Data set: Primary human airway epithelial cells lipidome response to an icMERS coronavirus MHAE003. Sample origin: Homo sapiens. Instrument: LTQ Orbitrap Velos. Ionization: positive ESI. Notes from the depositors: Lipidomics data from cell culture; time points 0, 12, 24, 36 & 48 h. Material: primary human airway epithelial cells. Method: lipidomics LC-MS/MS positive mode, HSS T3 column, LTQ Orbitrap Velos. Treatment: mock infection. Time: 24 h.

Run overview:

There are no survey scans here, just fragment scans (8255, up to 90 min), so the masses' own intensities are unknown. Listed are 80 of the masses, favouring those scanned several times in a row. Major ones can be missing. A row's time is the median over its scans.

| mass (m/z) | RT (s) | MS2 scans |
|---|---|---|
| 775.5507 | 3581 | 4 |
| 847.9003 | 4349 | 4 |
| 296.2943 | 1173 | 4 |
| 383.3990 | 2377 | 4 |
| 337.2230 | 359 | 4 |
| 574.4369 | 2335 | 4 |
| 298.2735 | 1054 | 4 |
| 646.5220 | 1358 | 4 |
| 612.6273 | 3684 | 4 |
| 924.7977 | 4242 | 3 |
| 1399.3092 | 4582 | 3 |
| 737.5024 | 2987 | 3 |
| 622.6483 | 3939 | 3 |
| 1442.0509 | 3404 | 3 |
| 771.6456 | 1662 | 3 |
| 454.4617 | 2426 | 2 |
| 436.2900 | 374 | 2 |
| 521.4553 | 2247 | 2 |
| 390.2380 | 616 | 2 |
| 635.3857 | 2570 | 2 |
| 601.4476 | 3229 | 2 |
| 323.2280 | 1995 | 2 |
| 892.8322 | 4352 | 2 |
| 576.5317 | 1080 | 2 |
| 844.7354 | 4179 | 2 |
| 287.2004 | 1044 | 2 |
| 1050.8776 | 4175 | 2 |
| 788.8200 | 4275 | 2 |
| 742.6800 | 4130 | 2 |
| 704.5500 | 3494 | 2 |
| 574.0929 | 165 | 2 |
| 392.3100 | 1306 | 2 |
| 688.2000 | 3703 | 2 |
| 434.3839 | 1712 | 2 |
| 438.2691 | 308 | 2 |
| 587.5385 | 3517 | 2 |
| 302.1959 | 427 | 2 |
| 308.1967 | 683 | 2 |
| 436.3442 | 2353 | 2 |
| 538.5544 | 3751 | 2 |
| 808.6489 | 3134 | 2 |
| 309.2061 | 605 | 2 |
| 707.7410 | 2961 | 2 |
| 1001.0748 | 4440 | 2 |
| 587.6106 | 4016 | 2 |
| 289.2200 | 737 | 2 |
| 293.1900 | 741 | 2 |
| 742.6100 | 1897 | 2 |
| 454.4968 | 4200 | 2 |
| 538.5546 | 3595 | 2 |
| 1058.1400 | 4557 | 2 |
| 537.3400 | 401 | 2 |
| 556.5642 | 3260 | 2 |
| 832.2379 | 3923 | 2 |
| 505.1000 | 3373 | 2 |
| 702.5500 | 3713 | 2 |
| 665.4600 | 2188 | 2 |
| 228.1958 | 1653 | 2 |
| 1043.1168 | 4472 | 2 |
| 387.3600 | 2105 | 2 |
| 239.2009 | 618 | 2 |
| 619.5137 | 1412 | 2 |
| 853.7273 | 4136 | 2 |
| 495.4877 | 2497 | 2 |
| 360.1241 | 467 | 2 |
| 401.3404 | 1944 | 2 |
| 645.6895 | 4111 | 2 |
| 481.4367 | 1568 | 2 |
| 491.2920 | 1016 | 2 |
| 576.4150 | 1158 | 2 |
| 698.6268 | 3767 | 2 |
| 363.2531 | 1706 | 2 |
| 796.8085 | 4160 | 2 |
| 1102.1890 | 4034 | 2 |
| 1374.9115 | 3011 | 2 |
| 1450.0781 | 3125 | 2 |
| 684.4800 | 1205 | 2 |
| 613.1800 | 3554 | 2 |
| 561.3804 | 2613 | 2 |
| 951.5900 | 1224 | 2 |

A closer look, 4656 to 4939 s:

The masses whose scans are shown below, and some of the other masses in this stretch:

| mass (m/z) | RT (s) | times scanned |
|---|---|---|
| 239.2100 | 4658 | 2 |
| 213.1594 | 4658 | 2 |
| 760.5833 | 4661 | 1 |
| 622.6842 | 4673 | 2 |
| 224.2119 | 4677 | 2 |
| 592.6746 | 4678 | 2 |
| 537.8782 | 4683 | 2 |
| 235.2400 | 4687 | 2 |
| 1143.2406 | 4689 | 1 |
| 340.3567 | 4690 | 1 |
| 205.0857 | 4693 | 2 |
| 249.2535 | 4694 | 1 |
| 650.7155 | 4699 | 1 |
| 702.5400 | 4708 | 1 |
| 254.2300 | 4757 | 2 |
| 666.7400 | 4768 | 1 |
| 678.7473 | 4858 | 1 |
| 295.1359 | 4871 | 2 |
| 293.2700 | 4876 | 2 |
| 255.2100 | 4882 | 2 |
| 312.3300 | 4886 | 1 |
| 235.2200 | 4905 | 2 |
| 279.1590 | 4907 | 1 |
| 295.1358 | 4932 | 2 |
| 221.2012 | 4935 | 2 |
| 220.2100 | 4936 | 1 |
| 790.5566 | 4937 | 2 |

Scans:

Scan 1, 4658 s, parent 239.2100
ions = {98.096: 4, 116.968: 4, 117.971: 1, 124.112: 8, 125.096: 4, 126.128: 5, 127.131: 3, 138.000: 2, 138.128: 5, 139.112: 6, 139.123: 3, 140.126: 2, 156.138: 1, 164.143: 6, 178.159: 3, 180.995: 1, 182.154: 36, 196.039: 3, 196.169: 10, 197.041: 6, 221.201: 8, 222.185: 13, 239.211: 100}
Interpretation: C14H27N2O+; most likely C14H26N2O as [M+H]+. No structure assigned.
Peak assignments:
- 98.096 = C6H12N+
- 124.112 = C8H14N+
- 125.096 = C8H13O+
- 126.128 = C8H16N+
- 138.128 = C9H16N+
- 139.112 = C9H15O+
- 139.123 = C8H15N2+
- 164.143 = C11H18N+ (C3H9NO lost)
- 178.159 = C12H20N+ (C2H7NO lost)
- 182.154 = C11H20NO+ (C3H7N lost)
- 196.169 = C12H22NO+ (C2H5N lost)
- 221.201 = C14H25N2+ (H2O lost)
- 222.185 = C14H24NO+ (NH3 lost)
- 239.211 = C14H27N2O+ (precursor)

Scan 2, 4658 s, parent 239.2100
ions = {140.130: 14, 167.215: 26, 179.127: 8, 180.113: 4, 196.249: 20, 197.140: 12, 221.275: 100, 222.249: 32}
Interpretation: Composition C14H27N2O+; not identified further. This scan alone may not settle the call. Much of the strong signal is not assigned to this ion.

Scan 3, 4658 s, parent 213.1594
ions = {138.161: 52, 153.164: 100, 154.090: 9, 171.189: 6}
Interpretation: Tentative composition C11H21N2O2+.

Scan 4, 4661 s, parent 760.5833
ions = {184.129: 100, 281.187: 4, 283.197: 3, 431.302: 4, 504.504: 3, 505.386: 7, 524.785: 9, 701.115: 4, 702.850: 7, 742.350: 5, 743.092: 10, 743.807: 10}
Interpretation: Composition C42H83NO8P+; not identified further. This scan alone may not settle the call. Much of the strong signal is not assigned to this ion.

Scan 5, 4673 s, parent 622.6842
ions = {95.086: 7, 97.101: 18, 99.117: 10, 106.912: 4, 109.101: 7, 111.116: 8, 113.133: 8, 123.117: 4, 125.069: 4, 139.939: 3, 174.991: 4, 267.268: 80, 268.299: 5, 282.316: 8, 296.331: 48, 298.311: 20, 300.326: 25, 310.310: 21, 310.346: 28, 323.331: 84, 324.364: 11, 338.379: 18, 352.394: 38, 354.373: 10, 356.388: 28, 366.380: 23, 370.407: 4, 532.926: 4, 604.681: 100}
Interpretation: Tentative composition C42H88NO+. This scan alone may not settle the call.
Peak assignments:
- 95.086 = C7H11+
- 97.101 = C7H13+
- 99.117 = C7H15+
- 109.101 = C8H13+
- 111.116 = C8H15+
- 113.133 = C8H17+
- 123.117 = C9H15+
- 267.268 = C18H35O+
- 268.299 = C18H38N+
- 282.316 = C19H40N+
- 296.331 = C20H42N+
- 298.311 = C19H40NO+
- 300.326 = C19H42NO+
- 310.346 = C21H44N+
- 323.331 = C22H43O+
- 324.364 = C22H46N+
- 338.379 = C23H48N+
- 352.394 = C24H50N+
- 354.373 = C23H48NO+
- 356.388 = C23H50NO+

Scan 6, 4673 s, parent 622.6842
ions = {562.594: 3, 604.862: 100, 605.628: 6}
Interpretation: Tentative composition C42H88NO+. This scan alone may not settle the call.

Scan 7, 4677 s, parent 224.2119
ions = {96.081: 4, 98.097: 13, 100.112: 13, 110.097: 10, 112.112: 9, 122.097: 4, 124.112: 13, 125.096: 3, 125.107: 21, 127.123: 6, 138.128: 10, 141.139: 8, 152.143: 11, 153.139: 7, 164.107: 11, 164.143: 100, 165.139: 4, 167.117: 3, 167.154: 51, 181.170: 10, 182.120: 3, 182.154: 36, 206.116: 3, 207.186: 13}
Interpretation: C13H26N3+; most likely C13H25N3 as [M+H]+. No structure assigned.
Peak assignments:
- 98.097 = C6H12N+
- 100.112 = C6H14N+
- 110.097 = C7H12N+
- 112.112 = C7H14N+
- 122.097 = C8H12N+
- 124.112 = C8H14N+
- 125.107 = C7H13N2+ (C6H13N lost)
- 127.123 = C7H15N2+ (C6H11N lost)
- 138.128 = C9H16N+ (C4H10N2 lost)
- 141.139 = C8H17N2+ (C5H9N lost)
- 152.143 = C10H18N+ (C3H8N2 lost)
- 153.139 = C9H17N2+ (C4H9N lost)
- 164.143 = C11H18N+ (C2H8N2 lost)
- 165.139 = C10H17N2+ (C3H9N lost)
- 167.154 = C10H19N2+ (C3H7N lost)
- 181.170 = C11H21N2+ (C2H5N lost)
- 207.186 = C13H23N2+ (NH3 lost)
Candidates for C13H25N3 [M+H]+, with the chance of each:
- 11% CC(C)C1N2CC3(C)CN1CC(C)(C2)C3N
- 89% something else

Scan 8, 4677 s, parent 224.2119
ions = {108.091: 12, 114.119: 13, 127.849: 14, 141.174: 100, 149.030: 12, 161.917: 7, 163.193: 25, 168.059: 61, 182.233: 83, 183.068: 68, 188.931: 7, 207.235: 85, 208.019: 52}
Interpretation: Composition C13H26N3+; not identified further. This scan alone may not settle the call. Much of the strong signal is not assigned to this ion.

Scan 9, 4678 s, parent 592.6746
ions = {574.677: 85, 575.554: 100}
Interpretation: Tentative composition C41H86N+. This scan alone may not settle the call.

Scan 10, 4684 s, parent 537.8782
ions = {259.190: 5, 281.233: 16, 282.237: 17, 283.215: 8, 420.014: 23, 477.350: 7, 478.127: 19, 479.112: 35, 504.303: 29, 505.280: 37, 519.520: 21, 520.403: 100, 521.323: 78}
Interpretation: Likely inorganic or metal-containing ion. This scan alone may not settle the call.

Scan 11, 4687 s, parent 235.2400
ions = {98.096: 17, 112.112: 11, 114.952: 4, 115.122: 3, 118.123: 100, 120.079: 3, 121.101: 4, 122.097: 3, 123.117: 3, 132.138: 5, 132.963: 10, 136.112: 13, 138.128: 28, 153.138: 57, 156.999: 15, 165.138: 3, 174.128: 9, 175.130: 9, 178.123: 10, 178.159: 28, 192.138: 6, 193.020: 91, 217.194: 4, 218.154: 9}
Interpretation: The ion at 118.123 would be the monomer if this is a proton-bound dimer. By mass alone: 132.138 C7H18NO+.

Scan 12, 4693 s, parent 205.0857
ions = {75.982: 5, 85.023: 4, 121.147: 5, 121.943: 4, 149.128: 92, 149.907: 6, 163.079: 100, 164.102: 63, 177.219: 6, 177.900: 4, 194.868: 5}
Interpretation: Tentative composition C12H13O3+. This scan alone may not settle the call. Much of the strong signal is not assigned to this ion.

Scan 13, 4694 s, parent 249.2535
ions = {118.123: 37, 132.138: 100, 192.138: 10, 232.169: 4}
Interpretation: By mass alone: 132.138 C7H18NO+, 118.123 C6H16NO+.

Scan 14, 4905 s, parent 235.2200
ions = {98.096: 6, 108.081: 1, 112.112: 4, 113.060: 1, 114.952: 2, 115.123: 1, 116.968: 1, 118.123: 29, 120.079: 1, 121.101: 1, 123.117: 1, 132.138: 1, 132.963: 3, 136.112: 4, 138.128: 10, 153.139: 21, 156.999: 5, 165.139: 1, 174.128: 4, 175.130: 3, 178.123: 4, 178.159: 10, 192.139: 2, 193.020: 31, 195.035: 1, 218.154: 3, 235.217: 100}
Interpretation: Not annotated.

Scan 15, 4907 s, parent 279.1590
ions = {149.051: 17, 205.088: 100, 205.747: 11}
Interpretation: Tentative composition C16H23O4+. This scan alone may not settle the call. Much of the strong signal is not assigned to this ion.

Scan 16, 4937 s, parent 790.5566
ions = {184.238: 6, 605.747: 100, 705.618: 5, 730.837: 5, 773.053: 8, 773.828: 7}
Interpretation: Tentative composition C42H81NO10P+. This scan alone may not settle the call. Much of the strong signal is not assigned to this ion.

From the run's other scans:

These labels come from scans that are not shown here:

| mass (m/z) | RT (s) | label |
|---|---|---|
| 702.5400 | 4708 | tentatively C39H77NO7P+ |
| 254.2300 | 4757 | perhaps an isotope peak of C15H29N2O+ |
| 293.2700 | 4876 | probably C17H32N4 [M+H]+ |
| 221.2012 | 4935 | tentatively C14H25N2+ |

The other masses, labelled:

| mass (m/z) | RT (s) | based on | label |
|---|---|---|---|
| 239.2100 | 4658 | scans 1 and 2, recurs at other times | probably C14H26N2O [M+H]+ (perhaps background, or a peak's tail) |
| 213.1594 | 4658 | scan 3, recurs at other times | tentatively C11H21N2O2+ (perhaps background, or a peak's tail) |
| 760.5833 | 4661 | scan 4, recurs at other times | probably C42H83NO8P+ (the spectrum may be mixed) (perhaps background, or a peak's tail) |
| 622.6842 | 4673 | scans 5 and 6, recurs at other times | tentatively C42H88NO+ (perhaps background, or a peak's tail) |
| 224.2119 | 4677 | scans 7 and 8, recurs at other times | probably C13H25N3 [M+H]+ (perhaps background, or a peak's tail) |
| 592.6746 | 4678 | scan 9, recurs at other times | tentatively C41H86N+ (perhaps background, or a peak's tail) |
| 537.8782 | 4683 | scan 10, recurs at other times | probably an inorganic or metal-containing ion (perhaps background, or a peak's tail) |
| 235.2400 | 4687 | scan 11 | unknown |
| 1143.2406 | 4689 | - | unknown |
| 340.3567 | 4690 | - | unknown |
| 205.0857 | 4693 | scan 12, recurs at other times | tentatively C12H13O3+ (the spectrum may be mixed) (perhaps background, or a peak's tail) |
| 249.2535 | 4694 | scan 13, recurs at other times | unknown (perhaps background, or a peak's tail) |
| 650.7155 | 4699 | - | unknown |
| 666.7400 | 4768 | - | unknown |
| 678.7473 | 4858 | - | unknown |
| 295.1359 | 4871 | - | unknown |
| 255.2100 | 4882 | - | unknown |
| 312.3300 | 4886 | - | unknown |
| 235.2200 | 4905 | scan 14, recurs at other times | unknown (perhaps background, or a peak's tail) |
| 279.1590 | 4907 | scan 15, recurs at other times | tentatively C16H23O4+ (the spectrum may be mixed) (perhaps background, or a peak's tail) |
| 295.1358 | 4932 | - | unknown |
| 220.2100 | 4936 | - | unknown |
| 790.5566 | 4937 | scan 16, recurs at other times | tentatively C42H81NO10P+ (the spectrum may be mixed) (perhaps background, or a peak's tail) |